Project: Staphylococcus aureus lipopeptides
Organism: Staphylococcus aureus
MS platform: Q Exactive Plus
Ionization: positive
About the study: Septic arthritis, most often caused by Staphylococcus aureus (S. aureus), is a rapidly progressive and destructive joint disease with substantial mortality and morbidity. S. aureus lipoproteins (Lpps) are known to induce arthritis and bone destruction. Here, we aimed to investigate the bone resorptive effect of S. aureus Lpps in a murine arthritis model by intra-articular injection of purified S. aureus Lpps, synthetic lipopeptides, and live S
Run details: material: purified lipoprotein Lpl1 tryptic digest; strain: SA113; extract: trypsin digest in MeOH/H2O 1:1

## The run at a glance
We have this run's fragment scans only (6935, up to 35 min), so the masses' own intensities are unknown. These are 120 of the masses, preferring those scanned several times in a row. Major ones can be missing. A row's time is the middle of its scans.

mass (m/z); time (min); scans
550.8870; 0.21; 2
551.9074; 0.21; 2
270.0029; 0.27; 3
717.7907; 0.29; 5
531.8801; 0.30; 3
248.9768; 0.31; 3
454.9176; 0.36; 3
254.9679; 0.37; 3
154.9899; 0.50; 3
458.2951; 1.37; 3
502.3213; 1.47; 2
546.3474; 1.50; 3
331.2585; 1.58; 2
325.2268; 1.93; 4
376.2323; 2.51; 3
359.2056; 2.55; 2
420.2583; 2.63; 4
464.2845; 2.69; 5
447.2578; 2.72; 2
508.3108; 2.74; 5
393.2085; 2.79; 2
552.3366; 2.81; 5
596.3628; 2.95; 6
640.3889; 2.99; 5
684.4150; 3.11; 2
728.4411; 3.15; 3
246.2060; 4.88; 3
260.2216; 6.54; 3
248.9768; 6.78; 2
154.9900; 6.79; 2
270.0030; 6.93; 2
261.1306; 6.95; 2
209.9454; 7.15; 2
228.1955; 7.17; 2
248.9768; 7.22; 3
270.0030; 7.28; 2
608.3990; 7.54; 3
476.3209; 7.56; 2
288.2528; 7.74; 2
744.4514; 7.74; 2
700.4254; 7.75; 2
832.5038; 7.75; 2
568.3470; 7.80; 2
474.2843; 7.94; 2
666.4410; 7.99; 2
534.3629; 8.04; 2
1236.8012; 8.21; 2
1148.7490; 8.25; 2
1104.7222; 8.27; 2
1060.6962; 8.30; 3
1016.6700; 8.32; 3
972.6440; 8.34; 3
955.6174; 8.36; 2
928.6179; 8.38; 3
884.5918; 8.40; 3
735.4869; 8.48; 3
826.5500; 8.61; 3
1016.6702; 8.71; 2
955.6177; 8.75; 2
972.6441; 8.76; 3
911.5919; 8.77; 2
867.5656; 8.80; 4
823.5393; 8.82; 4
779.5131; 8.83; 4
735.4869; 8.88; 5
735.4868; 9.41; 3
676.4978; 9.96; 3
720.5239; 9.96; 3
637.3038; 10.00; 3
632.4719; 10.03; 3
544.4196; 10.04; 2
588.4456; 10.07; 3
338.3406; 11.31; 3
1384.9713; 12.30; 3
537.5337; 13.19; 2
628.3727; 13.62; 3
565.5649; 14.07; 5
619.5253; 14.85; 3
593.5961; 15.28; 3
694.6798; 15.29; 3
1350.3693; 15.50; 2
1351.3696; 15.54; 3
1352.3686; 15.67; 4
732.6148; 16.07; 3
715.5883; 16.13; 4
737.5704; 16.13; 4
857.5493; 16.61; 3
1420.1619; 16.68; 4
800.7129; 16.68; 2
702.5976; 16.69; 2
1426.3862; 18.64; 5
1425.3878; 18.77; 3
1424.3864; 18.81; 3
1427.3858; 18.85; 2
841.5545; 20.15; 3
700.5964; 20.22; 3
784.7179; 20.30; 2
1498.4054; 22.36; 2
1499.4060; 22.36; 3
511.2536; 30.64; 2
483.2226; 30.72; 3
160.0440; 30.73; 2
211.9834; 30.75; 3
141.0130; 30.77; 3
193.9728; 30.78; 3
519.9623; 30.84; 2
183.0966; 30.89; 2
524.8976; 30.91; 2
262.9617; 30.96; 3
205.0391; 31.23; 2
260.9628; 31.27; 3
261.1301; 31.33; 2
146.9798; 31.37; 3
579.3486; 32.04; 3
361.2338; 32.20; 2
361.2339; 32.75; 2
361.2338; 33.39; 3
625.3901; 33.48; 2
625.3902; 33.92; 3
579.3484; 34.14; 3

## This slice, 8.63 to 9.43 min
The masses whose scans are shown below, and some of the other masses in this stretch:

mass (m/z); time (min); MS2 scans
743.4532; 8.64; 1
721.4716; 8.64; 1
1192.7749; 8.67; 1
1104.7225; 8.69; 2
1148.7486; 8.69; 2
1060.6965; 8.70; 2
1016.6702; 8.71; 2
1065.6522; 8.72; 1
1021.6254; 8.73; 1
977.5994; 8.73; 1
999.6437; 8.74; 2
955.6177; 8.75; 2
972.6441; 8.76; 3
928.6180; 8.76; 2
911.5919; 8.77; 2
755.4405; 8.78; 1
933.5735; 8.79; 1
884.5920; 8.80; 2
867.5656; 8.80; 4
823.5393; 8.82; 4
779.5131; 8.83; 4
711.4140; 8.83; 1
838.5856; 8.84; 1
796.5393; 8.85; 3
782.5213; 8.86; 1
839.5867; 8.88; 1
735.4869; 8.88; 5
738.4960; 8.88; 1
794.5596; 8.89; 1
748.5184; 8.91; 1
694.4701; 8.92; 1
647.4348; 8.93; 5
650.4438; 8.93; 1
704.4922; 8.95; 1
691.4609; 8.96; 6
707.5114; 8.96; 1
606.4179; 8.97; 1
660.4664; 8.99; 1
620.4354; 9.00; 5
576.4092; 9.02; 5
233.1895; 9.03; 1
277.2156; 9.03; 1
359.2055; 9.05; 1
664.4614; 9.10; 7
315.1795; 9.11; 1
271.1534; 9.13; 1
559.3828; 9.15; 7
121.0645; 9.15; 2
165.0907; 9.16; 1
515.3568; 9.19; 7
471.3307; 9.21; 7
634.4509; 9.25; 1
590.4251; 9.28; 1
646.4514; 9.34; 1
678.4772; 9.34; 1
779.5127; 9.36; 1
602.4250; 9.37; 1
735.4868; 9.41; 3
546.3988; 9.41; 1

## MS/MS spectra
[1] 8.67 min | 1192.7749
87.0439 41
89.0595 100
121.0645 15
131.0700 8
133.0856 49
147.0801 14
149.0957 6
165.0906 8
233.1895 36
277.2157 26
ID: By mass alone: 165.0906 C10H13O2+, 149.0957 C10H13O+, 133.0856 C6H13O3+, 131.0700 C6H11O3+, 121.0645 C8H9O+, 89.0595 C4H9O2+, 87.0439 C4H7O2+. Commonly read as 133.0856 (polyethylene glycol unit), 89.0595 (polyethylene glycol unit), though other structures fit. No formula scored well. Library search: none.

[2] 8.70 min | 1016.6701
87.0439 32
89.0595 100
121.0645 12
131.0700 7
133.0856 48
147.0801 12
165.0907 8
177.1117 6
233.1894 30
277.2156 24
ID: C50H98NO19+; most likely C50H94O19 as [M+NH4]+. No structure assigned.
Chance of each structure for C50H94O19 [M+NH4]+:
CC(C)(C)CC(C)(C)c1ccc(OCCOCCOCCOCCOCCOCCOCCOCCOCCOCCOCCOCCOCCOCCOCCOCCOCCOCCO)cc1, p=48%
CCCCCCCCc1ccc(OCCOCCOCCOCCOCCOCCOCCOCCOCCOCCOCCOCCOCCOCCOCCOCCOCCOCCO)cc1, p=21%
not listed, p=31%
Assigned peaks:
277.2156: C18H29O2+
233.1894: C16H25O+
177.1117: C8H17O4+
165.0907: C10H13O2+
147.0801: C10H11O+
133.0856: C6H13O3+
131.0700: C6H11O3+
121.0645: C8H9O+
89.0595: C4H9O2+
87.0439: C4H7O2+

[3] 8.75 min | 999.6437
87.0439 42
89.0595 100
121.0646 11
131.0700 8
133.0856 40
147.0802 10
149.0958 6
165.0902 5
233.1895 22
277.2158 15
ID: Elutes with scan 2, and the two masses fit one molecule, C50H94O19, as [M+NH4]+ there and [M+H]+ here. Tentatively CC(C)(C)CC(C)(C)c1ccc(OCCOCCOCCOCCOCCOCCOCCOCCOCCOCCOCCOCCOCCOCCOCCOCCOCCOCCO)cc1 or a related isomer (C50H94O19, [M+H]+).
Chance of each structure for C50H94O19 [M+H]+:
CC(C)(C)CC(C)(C)c1ccc(OCCOCCOCCOCCOCCOCCOCCOCCOCCOCCOCCOCCOCCOCCOCCOCCOCCOCCO)cc1, p=18%
CCCCCCCCc1ccc(OCCOCCOCCOCCOCCOCCOCCOCCOCCOCCOCCOCCOCCOCCOCCOCCOCCOCCO)cc1, p=7%
not listed, p=75%
Assigned peaks:
277.2158: C18H29O2+
233.1895: C16H25O+
165.0902: C10H13O2+
149.0958: C10H13O+
147.0802: C10H11O+
133.0856: C6H13O3+
131.0700: C6H11O3+
121.0646: C8H9O+
89.0595: C4H9O2+
87.0439: C4H7O2+

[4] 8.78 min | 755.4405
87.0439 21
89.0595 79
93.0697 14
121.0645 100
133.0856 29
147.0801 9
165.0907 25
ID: Ion formula C36H67O16+; adduct and structure open.
Assigned peaks:
165.0907: C10H13O2+
147.0801: C10H11O+
133.0856: C6H13O3+
121.0645: C8H9O+
93.0697: C7H9+
89.0595: C4H9O2+
87.0439: C4H7O2+

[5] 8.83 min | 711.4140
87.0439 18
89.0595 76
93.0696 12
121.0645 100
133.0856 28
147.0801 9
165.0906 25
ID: Tentatively OCCOCCOCCOCCOCCOCCOCCOCCOCCOCCOCCOCCOCCOCCOc1ccccc1 (C34H62O15, [M+H]+).
Chance of each structure for C34H62O15 [M+H]+:
OCCOCCOCCOCCOCCOCCOCCOCCOCCOCCOCCOCCOCCOCCOc1ccccc1, p=63%
not listed, p=37%
Assigned peaks:
165.0906: C10H13O2+
147.0801: C10H11O+
133.0856: C6H13O3+
121.0645: C8H9O+
93.0696: C7H9+
89.0595: C4H9O2+
87.0439: C4H7O2+

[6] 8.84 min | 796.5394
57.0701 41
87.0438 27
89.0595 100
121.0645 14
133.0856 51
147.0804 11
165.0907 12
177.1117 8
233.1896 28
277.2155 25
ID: C40H78NO14+; most likely C40H74O14 as [M+NH4]+. No structure assigned.
Chance of each structure for C40H74O14 [M+NH4]+:
Triton X-100.13, CC(C)(C)CC(C)(C)c1ccc(OCCOCCOCCOCCOCCOCCOCCOCCOCCOCCOCCOCCOCCO)cc1, p=48%
CCCCCCCCc1ccc(OCCOCCOCCOCCOCCOCCOCCOCCOCCOCCOCCOCCOCCO)cc1, p=15%
not listed, p=37%
Assigned peaks:
277.2155: C18H29O2+
233.1896: C16H25O+
177.1117: C8H17O4+
165.0907: C10H13O2+
147.0804: C10H11O+
133.0856: C6H13O3+
121.0645: C8H9O+
89.0595: C4H9O2+
87.0438: C4H7O2+
57.0701: C4H9+

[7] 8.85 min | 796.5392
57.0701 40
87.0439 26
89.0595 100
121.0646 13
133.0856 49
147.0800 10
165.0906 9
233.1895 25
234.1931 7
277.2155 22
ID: C40H78NO14+; most likely C40H74O14 as [M+NH4]+. No structure assigned. Class: Benzene and substituted derivatives.
Chance of each structure for C40H74O14 [M+NH4]+:
Triton X-100.13, CC(C)(C)CC(C)(C)c1ccc(OCCOCCOCCOCCOCCOCCOCCOCCOCCOCCOCCOCCOCCO)cc1, p=48%
CCCCCCCCc1ccc(OCCOCCOCCOCCOCCOCCOCCOCCOCCOCCOCCOCCOCCO)cc1, p=15%
not listed, p=37%
Assigned peaks:
277.2155: C18H29O2+
233.1895: C16H25O+
165.0906: C10H13O2+
147.0800: C10H11O+
133.0856: C6H13O3+
121.0646: C8H9O+
89.0595: C4H9O2+
87.0439: C4H7O2+
57.0701: C4H9+

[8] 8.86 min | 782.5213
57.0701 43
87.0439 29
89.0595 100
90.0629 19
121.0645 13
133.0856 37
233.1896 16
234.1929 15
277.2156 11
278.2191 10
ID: C39H76NO14+; most likely C39H72O14 as [M+NH4]+. No structure assigned.
Assigned peaks:
277.2156: C18H29O2+
233.1896: C16H25O+
133.0856: C6H13O3+
121.0645: C8H9O+
89.0595: C4H9O2+
87.0439: C4H7O2+
57.0701: C4H9+

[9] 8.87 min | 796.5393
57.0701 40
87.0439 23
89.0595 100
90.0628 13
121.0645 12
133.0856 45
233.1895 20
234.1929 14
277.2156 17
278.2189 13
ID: C40H78NO14+; most likely C40H74O14 as [M+NH4]+. No structure assigned.
Chance of each structure for C40H74O14 [M+NH4]+:
Triton X-100.13, CC(C)(C)CC(C)(C)c1ccc(OCCOCCOCCOCCOCCOCCOCCOCCOCCOCCOCCOCCOCCO)cc1, p=48%
CCCCCCCCc1ccc(OCCOCCOCCOCCOCCOCCOCCOCCOCCOCCOCCOCCOCCO)cc1, p=15%
not listed, p=37%
Assigned peaks:
277.2156: C18H29O2+
233.1895: C16H25O+
133.0856: C6H13O3+
121.0645: C8H9O+
89.0595: C4H9O2+
87.0439: C4H7O2+
57.0701: C4H9+

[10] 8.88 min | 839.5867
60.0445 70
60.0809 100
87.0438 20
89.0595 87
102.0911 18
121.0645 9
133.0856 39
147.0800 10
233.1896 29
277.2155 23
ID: By mass alone: 133.0856 C6H13O3+, 121.0645 C8H9O+, 102.0911 C5H12NO+, 89.0595 C4H9O2+, 87.0438 C4H7O2+, 60.0809 C3H10N+, 60.0445 C2H6NO+. Commonly read as 133.0856 (polyethylene glycol unit), 89.0595 (polyethylene glycol unit), though other structures fit. No formula scored well. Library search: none.

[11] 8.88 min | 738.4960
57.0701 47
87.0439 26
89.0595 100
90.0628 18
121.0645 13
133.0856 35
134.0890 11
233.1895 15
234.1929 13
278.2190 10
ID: C37H72NO13+; most likely C37H68O13 as [M+NH4]+. No structure assigned.
Assigned peaks:
233.1895: C16H25O+
133.0856: C6H13O3+
121.0645: C8H9O+
89.0595: C4H9O2+
87.0439: C4H7O2+
57.0701: C4H9+

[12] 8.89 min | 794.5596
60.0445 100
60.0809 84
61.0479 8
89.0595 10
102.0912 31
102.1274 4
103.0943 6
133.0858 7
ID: By mass alone: 133.0858 C6H13O3+, 102.0912 C5H12NO+, 89.0595 C4H9O2+, 60.0809 C3H10N+, 60.0445 C2H6NO+. No formula scored well. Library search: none.

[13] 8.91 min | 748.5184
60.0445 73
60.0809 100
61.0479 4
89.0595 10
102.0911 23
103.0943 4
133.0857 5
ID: Formula candidates: C39H74NO12+, score 0.79. Under C39H74NO12+: peaks explained: 133.0857 C6H13O3+, 102.0911 C5H12NO+, 89.0595 C4H9O2+, 60.0809 C3H10N+, 60.0445 C2H6NO+. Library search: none.

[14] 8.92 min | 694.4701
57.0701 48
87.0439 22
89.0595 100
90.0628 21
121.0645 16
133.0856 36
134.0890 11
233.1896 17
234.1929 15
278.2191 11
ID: C35H68NO12+; most likely C35H64O12 as [M+NH4]+. No structure assigned.
Assigned peaks:
233.1896: C16H25O+
133.0856: C6H13O3+
121.0645: C8H9O+
89.0595: C4H9O2+
87.0439: C4H7O2+
57.0701: C4H9+

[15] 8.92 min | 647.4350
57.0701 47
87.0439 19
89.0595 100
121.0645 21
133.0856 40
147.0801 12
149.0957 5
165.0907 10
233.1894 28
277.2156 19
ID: Ion formula C34H63O11+; adduct and structure open.
Assigned peaks:
277.2156: C18H29O2+
233.1894: C16H25O+
165.0907: C10H13O2+
149.0957: C10H13O+
147.0801: C10H11O+
133.0856: C6H13O3+
121.0645: C8H9O+
89.0595: C4H9O2+
87.0439: C4H7O2+
57.0701: C4H9+

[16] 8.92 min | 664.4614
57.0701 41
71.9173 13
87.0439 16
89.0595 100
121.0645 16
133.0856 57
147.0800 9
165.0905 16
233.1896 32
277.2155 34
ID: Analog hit: Nonoxynol-9 | CCCCCCCCCc1ccc(OCCOCCOCCOCCOCCOCCOCCOCCOCCO)cc1 | [M+NH4]+ | delta +30.0106 | +CH2O. Ion C34H66NO11+, neutral C34H62O11. The formula is firmer than the structure.
Assigned peaks:
277.2155: C18H29O2+
165.0905: C10H13O2+
147.0800: C10H11O+
133.0856: C6H13O3+
121.0645: C8H9O+
89.0595: C4H9O2+
87.0439: C4H7O2+
57.0701: C4H9+

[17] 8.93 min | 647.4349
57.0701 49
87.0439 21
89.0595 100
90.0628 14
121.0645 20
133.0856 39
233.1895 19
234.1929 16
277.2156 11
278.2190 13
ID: Ion formula C34H63O11+; adduct and structure open.
Assigned peaks:
277.2156: C18H29O2+
233.1895: C16H25O+
133.0856: C6H13O3+
121.0645: C8H9O+
89.0595: C4H9O2+
87.0439: C4H7O2+
57.0701: C4H9+

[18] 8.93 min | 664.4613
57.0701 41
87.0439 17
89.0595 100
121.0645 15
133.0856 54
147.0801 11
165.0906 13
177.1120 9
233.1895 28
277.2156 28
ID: C34H66NO11+; most likely C34H62O11 as [M+NH4]+. No structure assigned.
Chance of each structure for C34H62O11 [M+NH4]+:
Oxtoxynol-10, CC(C)(C)CC(C)(C)c1ccc(OCCOCCOCCOCCOCCOCCOCCOCCOCCOCCO)cc1, p=48%
CCCCCCCCc1ccc(OCCOCCOCCOCCOCCOCCOCCOCCOCCOCCO)cc1, p=10%
not listed, p=42%
Assigned peaks:
277.2156: C18H29O2+
233.1895: C16H25O+
177.1120: C8H17O4+
165.0906: C10H13O2+
147.0801: C10H11O+
133.0856: C6H13O3+
121.0645: C8H9O+
89.0595: C4H9O2+
87.0439: C4H7O2+
57.0701: C4H9+

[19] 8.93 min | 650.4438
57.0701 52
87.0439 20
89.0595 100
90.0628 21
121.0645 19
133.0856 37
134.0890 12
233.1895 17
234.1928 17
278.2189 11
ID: By mass alone: 133.0856 C6H13O3+, 121.0645 C8H9O+, 89.0595 C4H9O2+, 87.0439 C4H7O2+, 57.0701 C4H9+. Commonly read as 133.0856 (polyethylene glycol unit), 89.0595 (polyethylene glycol unit), though other structures fit. No formula scored well. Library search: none.

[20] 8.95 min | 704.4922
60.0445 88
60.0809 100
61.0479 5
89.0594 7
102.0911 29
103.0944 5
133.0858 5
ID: By mass alone: 133.0858 C6H13O3+, 102.0911 C5H12NO+, 89.0594 C4H9O2+, 60.0809 C3H10N+, 60.0445 C2H6NO+. Formula candidates: C37H70NO11+, score 0.76. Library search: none.

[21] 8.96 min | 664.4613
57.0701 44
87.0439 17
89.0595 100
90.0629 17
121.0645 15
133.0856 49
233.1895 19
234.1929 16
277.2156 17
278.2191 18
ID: C34H66NO11+; most likely C34H62O11 as [M+NH4]+. No structure assigned.
Chance of each structure for C34H62O11 [M+NH4]+:
Oxtoxynol-10, CC(C)(C)CC(C)(C)c1ccc(OCCOCCOCCOCCOCCOCCOCCOCCOCCOCCO)cc1, p=48%
CCCCCCCCc1ccc(OCCOCCOCCOCCOCCOCCOCCOCCOCCOCCO)cc1, p=10%
not listed, p=42%
Assigned peaks:
277.2156: C18H29O2+
233.1895: C16H25O+
133.0856: C6H13O3+
121.0645: C8H9O+
89.0595: C4H9O2+
87.0439: C4H7O2+
57.0701: C4H9+

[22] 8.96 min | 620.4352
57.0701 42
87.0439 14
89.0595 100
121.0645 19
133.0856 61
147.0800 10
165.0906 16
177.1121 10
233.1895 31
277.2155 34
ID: Level 3: related to the [M+NH4]+ ion of Nonoxynol-9, CCCCCCCCCc1ccc(OCCOCCOCCOCCOCCOCCOCCOCCOCCO)cc1, with -CH2 (-14.0157 Da). Ion C32H62NO10+, neutral C32H58O10. Suggests one CH2 fewer (demethylated form or lower homolog). The scaffold is a hypothesis.
Assigned peaks:
277.2155: C18H29O2+
233.1895: C16H25O+
177.1121: C8H17O4+
165.0906: C10H13O2+
147.0800: C10H11O+
133.0856: C6H13O3+
121.0645: C8H9O+
89.0595: C4H9O2+
87.0439: C4H7O2+
57.0701: C4H9+

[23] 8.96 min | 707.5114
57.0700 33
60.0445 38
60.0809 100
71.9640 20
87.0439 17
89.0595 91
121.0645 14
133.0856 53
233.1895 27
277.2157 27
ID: By mass alone: 133.0856 C6H13O3+, 121.0645 C8H9O+, 89.0595 C4H9O2+, 87.0439 C4H7O2+, 60.0809 C3H10N+, 60.0445 C2H6NO+, 57.0700 C4H9+. Commonly read as 133.0856 (polyethylene glycol unit), 89.0595 (polyethylene glycol unit), though other structures fit. No formula scored well. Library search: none.

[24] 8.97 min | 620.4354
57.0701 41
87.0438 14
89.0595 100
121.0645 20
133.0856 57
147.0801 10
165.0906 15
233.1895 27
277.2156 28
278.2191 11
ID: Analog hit: Nonoxynol-9 | CCCCCCCCCc1ccc(OCCOCCOCCOCCOCCOCCOCCOCCOCCO)cc1 | [M+NH4]+ | delta -14.0157 | -CH2. So [M+NH4]+ of C32H58O10. Reads as one CH2 fewer (demethylated form or lower homolog). The formula is firmer than the structure.
Assigned peaks:
277.2156: C18H29O2+
233.1895: C16H25O+
165.0906: C10H13O2+
147.0801: C10H11O+
133.0856: C6H13O3+
121.0645: C8H9O+
89.0595: C4H9O2+
87.0438: C4H7O2+
57.0701: C4H9+

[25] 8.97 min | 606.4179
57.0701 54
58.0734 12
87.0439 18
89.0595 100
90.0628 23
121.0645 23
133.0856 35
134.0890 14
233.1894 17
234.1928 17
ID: By mass alone: 133.0856 C6H13O3+, 121.0645 C8H9O+, 89.0595 C4H9O2+, 87.0439 C4H7O2+, 57.0701 C4H9+. Commonly read as 133.0856 (polyethylene glycol unit), 89.0595 (polyethylene glycol unit), though other structures fit. No formula scored well. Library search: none.

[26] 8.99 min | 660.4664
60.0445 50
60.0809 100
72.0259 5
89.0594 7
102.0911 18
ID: By mass alone: 102.0911 C5H12NO+, 89.0594 C4H9O2+, 60.0809 C3H10N+, 60.0445 C2H6NO+. Formula candidates: C35H66NO10+, score 0.72. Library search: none.

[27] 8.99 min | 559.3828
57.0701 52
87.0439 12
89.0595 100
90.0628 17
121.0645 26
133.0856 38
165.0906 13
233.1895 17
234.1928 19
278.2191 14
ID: Tentatively Anapoe-X-114, CC(C)(C)CC(C)(C)c1ccc(OCCOCCOCCOCCOCCOCCOCCOCCO)cc1 (C30H54O9, [M+H]+). Class: Benzene and substituted derivatives.
Chance of each structure for C30H54O9 [M+H]+:
Anapoe-X-114, CC(C)(C)CC(C)(C)c1ccc(OCCOCCOCCOCCOCCOCCOCCOCCO)cc1, p=68%
not listed, p=32%
Assigned peaks:
233.1895: C16H25O+
165.0906: C10H13O2+
133.0856: C6H13O3+
121.0645: C8H9O+
89.0595: C4H9O2+
87.0439: C4H7O2+
57.0701: C4H9+

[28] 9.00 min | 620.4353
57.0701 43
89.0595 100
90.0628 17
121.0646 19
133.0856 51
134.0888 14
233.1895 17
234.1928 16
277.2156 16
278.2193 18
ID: C32H62NO10+; most likely C32H58O10 as [M+NH4]+. No structure assigned.
Chance of each structure for C32H58O10 [M+NH4]+:
Igepal CA, CC(C)(C)CC(C)(C)c1ccc(OCCOCCOCCOCCOCCOCCOCCOCCOCCO)cc1, p=48%
CCCCCCCCc1ccc(OCCOCCOCCOCCOCCOCCOCCOCCOCCO)cc1, p=10%
not listed, p=42%
Assigned peaks:
277.2156: C18H29O2+
233.1895: C16H25O+
133.0856: C6H13O3+
121.0646: C8H9O+
89.0595: C4H9O2+
57.0701: C4H9+

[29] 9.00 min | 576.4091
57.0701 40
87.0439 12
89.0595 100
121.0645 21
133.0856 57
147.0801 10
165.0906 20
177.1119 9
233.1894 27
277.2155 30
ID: [M+NH4]+ of C30H54O9, probably Anapoe-X-114, CC(C)(C)CC(C)(C)c1ccc(OCCOCCOCCOCCOCCOCCOCCOCCO)cc1.
Chance of each structure for C30H54O9 [M+NH4]+:
Anapoe-X-114, CC(C)(C)CC(C)(C)c1ccc(OCCOCCOCCOCCOCCOCCOCCOCCO)cc1, p=72%
not listed, p=28%
Assigned peaks:
277.2155: C18H29O2+ from *CCOCCOc1ccc(C(C)(C)CC(C)(C)C)cc1
233.1894: C16H25O+ from *CCOc1ccc(C(C)(C)CC(C)(C)C)cc1
177.1119: C8H17O4+ from *CCOCCOCCOCCO
165.0906: C10H13O2+
147.0801: C10H11O+
133.0856: C6H13O3+ from *CCOCCOCCO
121.0645: C8H9O+
89.0595: C4H9O2+ from *CCOCCO
87.0439: C4H7O2+
57.0701: C4H9+ from *C(C)(C)C

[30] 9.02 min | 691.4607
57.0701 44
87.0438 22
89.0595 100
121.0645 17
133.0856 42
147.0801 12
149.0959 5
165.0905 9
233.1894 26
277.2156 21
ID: Tentatively Octoxynol-11, CC(C)(C)CC(C)(C)c1ccc(OCCOCCOCCOCCOCCOCCOCCOCCOCCOCCOCCO)cc1 (C36H66O12, [M+H]+).
Chance of each structure for C36H66O12 [M+H]+:
Octoxynol-11, CC(C)(C)CC(C)(C)c1ccc(OCCOCCOCCOCCOCCOCCOCCOCCOCCOCCOCCO)cc1, p=53%
CCCCCCCCc1ccc(OCCOCCOCCOCCOCCOCCOCCOCCOCCOCCOCCO)cc1, p=5%
not listed, p=42%
Assigned peaks:
277.2156: C18H29O2+
233.1894: C16H25O+
165.0905: C10H13O2+
149.0959: C10H13O+
147.0801: C10H11O+
133.0856: C6H13O3+
121.0645: C8H9O+
89.0595: C4H9O2+
87.0438: C4H7O2+
57.0701: C4H9+

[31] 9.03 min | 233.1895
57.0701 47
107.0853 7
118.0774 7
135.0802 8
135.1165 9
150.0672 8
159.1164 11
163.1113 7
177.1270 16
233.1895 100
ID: Ion formula C16H25O+; adduct and structure open.
Assigned peaks:
233.1895: precursor
177.1270: C12H17O+ (C4H8 lost)
163.1113: C11H15O+ (C5H10 lost)
159.1164: C12H15+ (C4H10O lost)
135.1165: C10H15+ (C6H10O lost)
135.0802: C9H11O+ (C7H14 lost)
118.0774: C9H10+•
107.0853: C8H11+
57.0701: C4H9+

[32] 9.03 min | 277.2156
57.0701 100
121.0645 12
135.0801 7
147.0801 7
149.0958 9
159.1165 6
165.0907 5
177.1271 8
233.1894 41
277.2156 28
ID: Ion formula C18H29O2+; adduct and structure open. May be an in-source fragment.
Assigned peaks:
277.2156: precursor
233.1894: C16H25O+ (C2H4O lost)
177.1271: C12H17O+
165.0907: C10H13O2+
159.1165: C12H15+
149.0958: C10H13O+
147.0801: C10H11O+
135.0801: C9H11O+
121.0645: C8H9O+
57.0701: C4H9+

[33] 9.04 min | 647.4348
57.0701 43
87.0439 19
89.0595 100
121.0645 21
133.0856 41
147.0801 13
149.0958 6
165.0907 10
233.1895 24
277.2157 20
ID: Ion formula C34H63O11+; adduct and structure open.
Assigned peaks:
277.2157: C18H29O2+
233.1895: C16H25O+
165.0907: C10H13O2+
149.0958: C10H13O+
147.0801: C10H11O+
133.0856: C6H13O3+
121.0645: C8H9O+
89.0595: C4H9O2+
87.0439: C4H7O2+
57.0701: C4H9+

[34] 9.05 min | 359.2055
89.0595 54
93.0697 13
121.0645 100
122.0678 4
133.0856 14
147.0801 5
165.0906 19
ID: Ion formula C18H31O7+; adduct and structure open.
Assigned peaks:
165.0906: C10H13O2+
147.0801: C10H11O+
133.0856: C6H13O3+
121.0645: C8H9O+
93.0697: C7H9+
89.0595: C4H9O2+

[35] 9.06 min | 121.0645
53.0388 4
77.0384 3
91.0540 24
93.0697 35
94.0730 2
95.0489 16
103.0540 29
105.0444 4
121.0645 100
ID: Ion formula C8H9O+; adduct and structure open. May be an in-source fragment.
Assigned peaks:
121.0645: precursor
103.0540: C8H7+ (H2O lost)
95.0489: C6H7O+ (C2H2 lost)
93.0697: C7H9+ (CO lost)
91.0540: C7H7+ (CH2O lost)
77.0384: C6H5+ (C2H4O lost)
53.0388: C4H5+ (C4H4O lost)

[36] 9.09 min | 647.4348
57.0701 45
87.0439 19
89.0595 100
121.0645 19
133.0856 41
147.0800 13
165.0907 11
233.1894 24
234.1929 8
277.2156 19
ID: Ion formula C34H63O11+; adduct and structure open.
Assigned peaks:
277.2156: C18H29O2+
233.1894: C16H25O+
165.0907: C10H13O2+
147.0800: C10H11O+
133.0856: C6H13O3+
121.0645: C8H9O+
89.0595: C4H9O2+
87.0439: C4H7O2+
57.0701: C4H9+

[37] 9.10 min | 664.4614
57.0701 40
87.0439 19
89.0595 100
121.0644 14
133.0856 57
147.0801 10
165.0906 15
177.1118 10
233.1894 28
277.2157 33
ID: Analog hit: Nonoxynol-9 | CCCCCCCCCc1ccc(OCCOCCOCCOCCOCCOCCOCCOCCOCCO)cc1 | [M+NH4]+ | delta +30.0106 | +CH2O. Likely C34H62O11, observed as [M+NH4]+. The formula is firmer than the structure.
Assigned peaks:
277.2157: C18H29O2+
177.1118: C8H17O4+
165.0906: C10H13O2+
147.0801: C10H11O+
133.0856: C6H13O3+
121.0644: C8H9O+
89.0595: C4H9O2+
87.0439: C4H7O2+
57.0701: C4H9+

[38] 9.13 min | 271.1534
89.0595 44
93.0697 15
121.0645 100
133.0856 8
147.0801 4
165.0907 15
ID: Ion formula C14H23O5+; adduct and structure open. May be an in-source fragment.
Assigned peaks:
165.0907: C10H13O2+
147.0801: C10H11O+
133.0856: C6H13O3+
121.0645: C8H9O+
93.0697: C7H9+
89.0595: C4H9O2+

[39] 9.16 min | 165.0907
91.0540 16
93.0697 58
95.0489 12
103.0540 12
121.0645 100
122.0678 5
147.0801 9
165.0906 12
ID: Ion formula C10H13O2+; adduct and structure open. May be an in-source fragment.
Assigned peaks:
165.0906: precursor
147.0801: C10H11O+ (H2O lost)
121.0645: C8H9O+ (C2H4O lost)
103.0540: C8H7+ (C2H6O2 lost)
95.0489: C6H7O+ (C4H6O lost)
93.0697: C7H9+ (C3H4O2 lost)
91.0540: C7H7+ (C3H6O2 lost)

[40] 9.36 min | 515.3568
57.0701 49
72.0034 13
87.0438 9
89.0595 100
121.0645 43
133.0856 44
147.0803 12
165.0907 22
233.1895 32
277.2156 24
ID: [M+H]+ of C28H50O8, probably CC(C)(C)CC(C)(C)c1ccc(OCCOCCOCCOCCOCCOCCOCCO)cc1. Class: Benzene and substituted derivatives.
Chance of each structure for C28H50O8 [M+H]+:
CC(C)(C)CC(C)(C)c1ccc(OCCOCCOCCOCCOCCOCCOCCO)cc1, p=72%
not listed, p=28%
Assigned peaks:
277.2156: C18H29O2+ from *CCOCCOc1ccc(C(C)(C)CC(C)(C)C)cc1
233.1895: C16H25O+ from *CCOc1ccc(C(C)(C)CC(C)(C)C)cc1
165.0907: C10H13O2+
147.0803: C10H11O+
121.0645: C8H9O+
87.0438: C4H7O2+
57.0701: C4H9+ from *C(C)(C)C

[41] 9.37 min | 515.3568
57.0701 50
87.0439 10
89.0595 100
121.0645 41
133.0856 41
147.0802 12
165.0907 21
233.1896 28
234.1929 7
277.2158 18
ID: [M+H]+ of C28H50O8, probably CC(C)(C)CC(C)(C)c1ccc(OCCOCCOCCOCCOCCOCCOCCO)cc1.
Chance of each structure for C28H50O8 [M+H]+:
CC(C)(C)CC(C)(C)c1ccc(OCCOCCOCCOCCOCCOCCOCCO)cc1, p=72%
not listed, p=28%
Assigned peaks:
277.2158: C18H29O2+ from *CCOCCOc1ccc(C(C)(C)CC(C)(C)C)cc1
233.1896: C16H25O+ from *CCOc1ccc(C(C)(C)CC(C)(C)C)cc1
165.0907: C10H13O2+
147.0802: C10H11O+
121.0645: C8H9O+
87.0439: C4H7O2+
57.0701: C4H9+ from *C(C)(C)C

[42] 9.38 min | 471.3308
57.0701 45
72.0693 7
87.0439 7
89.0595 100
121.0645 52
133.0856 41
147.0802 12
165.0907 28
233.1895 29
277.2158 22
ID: Tentatively CC(C)(C)CC(C)(C)c1ccc(OCCOCCOCCOCCOCCOCCO)cc1 (C26H46O7, [M+H]+).
Chance of each structure for C26H46O7 [M+H]+:
CC(C)(C)CC(C)(C)c1ccc(OCCOCCOCCOCCOCCOCCO)cc1, p=56%
not listed, p=44%
Assigned peaks:
277.2158: C18H29O2+
233.1895: C16H25O+
165.0907: C10H13O2+
147.0802: C10H11O+
121.0645: C8H9O+
87.0439: C4H7O2+
57.0701: C4H9+

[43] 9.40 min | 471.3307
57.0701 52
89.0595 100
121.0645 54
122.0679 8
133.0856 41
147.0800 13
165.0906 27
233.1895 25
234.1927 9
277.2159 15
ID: Tentatively CC(C)(C)CC(C)(C)c1ccc(OCCOCCOCCOCCOCCOCCO)cc1 (C26H46O7, [M+H]+). Class: Benzene and substituted derivatives.
Chance of each structure for C26H46O7 [M+H]+:
CC(C)(C)CC(C)(C)c1ccc(OCCOCCOCCOCCOCCOCCO)cc1, p=55%
not listed, p=45%
Assigned peaks:
277.2159: C18H29O2+
233.1895: C16H25O+
165.0906: C10H13O2+
147.0800: C10H11O+
121.0645: C8H9O+
57.0701: C4H9+

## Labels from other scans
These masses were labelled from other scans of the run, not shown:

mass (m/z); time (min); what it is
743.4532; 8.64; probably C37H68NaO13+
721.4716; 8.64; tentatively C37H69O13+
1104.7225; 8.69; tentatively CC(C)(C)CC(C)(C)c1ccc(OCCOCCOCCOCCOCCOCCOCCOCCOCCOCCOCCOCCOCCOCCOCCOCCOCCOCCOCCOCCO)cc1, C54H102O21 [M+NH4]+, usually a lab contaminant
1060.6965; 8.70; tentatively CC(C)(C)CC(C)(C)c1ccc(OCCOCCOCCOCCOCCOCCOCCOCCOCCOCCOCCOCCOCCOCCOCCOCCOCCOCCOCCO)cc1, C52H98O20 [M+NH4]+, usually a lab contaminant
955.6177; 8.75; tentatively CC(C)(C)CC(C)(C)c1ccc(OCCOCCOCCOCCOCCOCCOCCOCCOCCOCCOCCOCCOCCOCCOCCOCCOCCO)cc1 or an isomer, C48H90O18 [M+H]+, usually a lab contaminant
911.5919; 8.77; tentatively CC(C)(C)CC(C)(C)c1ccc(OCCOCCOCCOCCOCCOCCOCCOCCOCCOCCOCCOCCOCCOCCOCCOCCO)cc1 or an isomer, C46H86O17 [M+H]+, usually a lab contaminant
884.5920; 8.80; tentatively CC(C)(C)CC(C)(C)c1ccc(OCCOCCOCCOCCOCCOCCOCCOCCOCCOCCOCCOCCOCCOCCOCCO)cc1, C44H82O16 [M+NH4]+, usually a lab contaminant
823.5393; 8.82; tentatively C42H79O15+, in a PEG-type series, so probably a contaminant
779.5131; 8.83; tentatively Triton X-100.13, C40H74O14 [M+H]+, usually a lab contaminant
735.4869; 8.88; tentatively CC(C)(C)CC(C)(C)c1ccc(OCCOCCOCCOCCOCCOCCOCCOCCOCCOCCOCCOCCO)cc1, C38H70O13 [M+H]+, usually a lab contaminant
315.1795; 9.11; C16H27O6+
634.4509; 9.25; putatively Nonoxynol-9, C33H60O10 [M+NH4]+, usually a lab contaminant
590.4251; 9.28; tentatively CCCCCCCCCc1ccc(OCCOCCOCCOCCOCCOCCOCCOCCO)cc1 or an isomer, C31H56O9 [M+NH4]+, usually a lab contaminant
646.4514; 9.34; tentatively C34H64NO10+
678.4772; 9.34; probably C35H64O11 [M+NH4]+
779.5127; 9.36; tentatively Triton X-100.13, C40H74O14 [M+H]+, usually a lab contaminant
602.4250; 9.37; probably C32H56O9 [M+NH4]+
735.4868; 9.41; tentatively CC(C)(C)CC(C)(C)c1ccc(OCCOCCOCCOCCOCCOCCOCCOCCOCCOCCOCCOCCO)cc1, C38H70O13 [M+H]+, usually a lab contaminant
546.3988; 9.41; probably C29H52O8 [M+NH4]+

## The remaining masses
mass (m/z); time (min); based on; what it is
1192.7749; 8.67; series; probably an ethoxylated polymer, in a series with steps of C2H4O
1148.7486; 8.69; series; probably an ethoxylated polymer, in a series with steps of C2H4O
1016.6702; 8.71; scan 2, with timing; probably [M+NH4]+ of the molecule that gives 999.6437 (C50H94O19), usually a lab contaminant
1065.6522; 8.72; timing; probably [M+Na]+ of the molecule that gives 1060.6965 (C52H98O20), usually a lab contaminant
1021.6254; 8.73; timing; probably [M+Na]+ of the molecule that gives 999.6437 (C50H94O19), usually a lab contaminant
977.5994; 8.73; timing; probably [M+Na]+ of the molecule that gives 955.6177 (C48H90O18), usually a lab contaminant
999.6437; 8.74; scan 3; tentatively CC(C)(C)CC(C)(C)c1ccc(OCCOCCOCCOCCOCCOCCOCCOCCOCCOCCOCCOCCOCCOCCOCCOCCOCCOCCO)cc1 or an isomer, C50H94O19 [M+H]+, usually a lab contaminant
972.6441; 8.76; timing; probably [M+NH4]+ of the molecule that gives 955.6177 (C48H90O18), usually a lab contaminant
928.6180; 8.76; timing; probably [M+NH4]+ of the molecule that gives 911.5919 (C46H86O17), usually a lab contaminant
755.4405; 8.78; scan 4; C36H67O16+
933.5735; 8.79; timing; probably [M+Na]+ of the molecule that gives 911.5919 (C46H86O17), usually a lab contaminant
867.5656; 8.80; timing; probably [M+H]+ of the molecule that gives 884.5920 (C44H82O16), usually a lab contaminant
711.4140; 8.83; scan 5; tentatively OCCOCCOCCOCCOCCOCCOCCOCCOCCOCCOCCOCCOCCOCCOc1ccccc1, C34H62O15 [M+H]+, usually a lab contaminant
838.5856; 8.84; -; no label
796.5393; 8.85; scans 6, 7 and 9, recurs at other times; probably C40H74O14 [M+NH4]+ (perhaps background, or a peak's tail)
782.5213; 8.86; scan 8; probably C39H72O14 [M+NH4]+, in a PEG-type series, so probably a contaminant
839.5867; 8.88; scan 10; no label
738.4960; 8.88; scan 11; probably C37H68O13 [M+NH4]+, in a PEG-type series, so probably a contaminant
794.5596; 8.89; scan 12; no label
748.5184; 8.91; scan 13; no label
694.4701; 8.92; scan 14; probably C35H64O12 [M+NH4]+, in a PEG-type series, so probably a contaminant
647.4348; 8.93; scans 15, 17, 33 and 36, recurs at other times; C34H63O11+ (perhaps background, or a peak's tail)
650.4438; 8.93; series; probably an ethoxylated polymer, in a series with steps of C2H4O
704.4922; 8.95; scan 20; no label
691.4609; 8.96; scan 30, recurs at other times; tentatively Octoxynol-11, C36H66O12 [M+H]+, usually a lab contaminant (perhaps background, or a peak's tail)
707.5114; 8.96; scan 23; no label
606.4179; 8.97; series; probably an ethoxylated polymer, in a series with steps of C2H4O
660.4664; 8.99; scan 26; no label
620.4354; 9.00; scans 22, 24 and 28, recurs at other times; probably C32H58O10 [M+NH4]+ (perhaps background, or a peak's tail)
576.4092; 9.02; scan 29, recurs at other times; likely Anapoe-X-114, C30H54O9 [M+NH4]+, usually a lab contaminant (perhaps background, or a peak's tail)
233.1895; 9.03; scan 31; C16H25O+
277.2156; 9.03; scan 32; C18H29O2+
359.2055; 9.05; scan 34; C18H31O7+
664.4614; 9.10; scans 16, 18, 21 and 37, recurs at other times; probably C34H62O11 [M+NH4]+ (perhaps background, or a peak's tail)
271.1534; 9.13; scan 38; C14H23O5+
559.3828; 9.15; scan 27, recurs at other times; tentatively Anapoe-X-114, C30H54O9 [M+H]+, usually a lab contaminant (perhaps background, or a peak's tail)
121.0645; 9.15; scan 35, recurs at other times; C8H9O+ (perhaps background, or a peak's tail)
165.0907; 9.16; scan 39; C10H13O2+
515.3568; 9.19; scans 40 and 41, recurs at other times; likely CC(C)(C)CC(C)(C)c1ccc(OCCOCCOCCOCCOCCOCCOCCO)cc1, C28H50O8 [M+H]+, usually a lab contaminant (perhaps background, or a peak's tail)
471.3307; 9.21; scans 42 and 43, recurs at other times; tentatively CC(C)(C)CC(C)(C)c1ccc(OCCOCCOCCOCCOCCOCCO)cc1, C26H46O7 [M+H]+, usually a lab contaminant (perhaps background, or a peak's tail)

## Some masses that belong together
- At 8.70 min, 2 masses probably come from one molecule, tentatively CC(C)(C)CC(C)(C)c1ccc(OCCOCCOCCOCCOCCOCCOCCOCCOCCOCCOCCOCCOCCOCCOCCOCCOCCOCCOCCO)cc1 (C52H98O20), usually a lab contaminant: 1060.6965 [M+NH4]+ and 1065.6522 [M+Na]+.
- At 8.74 min, 3 masses probably come from one molecule, tentatively CC(C)(C)CC(C)(C)c1ccc(OCCOCCOCCOCCOCCOCCOCCOCCOCCOCCOCCOCCOCCOCCOCCOCCOCCOCCO)cc1 or an isomer (C50H94O19), usually a lab contaminant: 999.6437 [M+H]+, 1021.6254 [M+Na]+ and 1016.6702 [M+NH4]+.
- At 8.75 min, 3 masses probably come from one molecule, tentatively CC(C)(C)CC(C)(C)c1ccc(OCCOCCOCCOCCOCCOCCOCCOCCOCCOCCOCCOCCOCCOCCOCCOCCOCCO)cc1 or an isomer (C48H90O18), usually a lab contaminant: 955.6177 [M+H]+, 977.5994 [M+Na]+ and 972.6441 [M+NH4]+.
- At 8.77 min, 3 masses probably come from one molecule, tentatively CC(C)(C)CC(C)(C)c1ccc(OCCOCCOCCOCCOCCOCCOCCOCCOCCOCCOCCOCCOCCOCCOCCOCCO)cc1 or an isomer (C46H86O17), usually a lab contaminant: 911.5919 [M+H]+, 933.5735 [M+Na]+ and 928.6180 [M+NH4]+.
- At 8.80 min, 2 masses probably come from one molecule, tentatively CC(C)(C)CC(C)(C)c1ccc(OCCOCCOCCOCCOCCOCCOCCOCCOCCOCCOCCOCCOCCOCCOCCO)cc1 (C44H82O16), usually a lab contaminant: 884.5920 [M+NH4]+ and 867.5656 [M+H]+.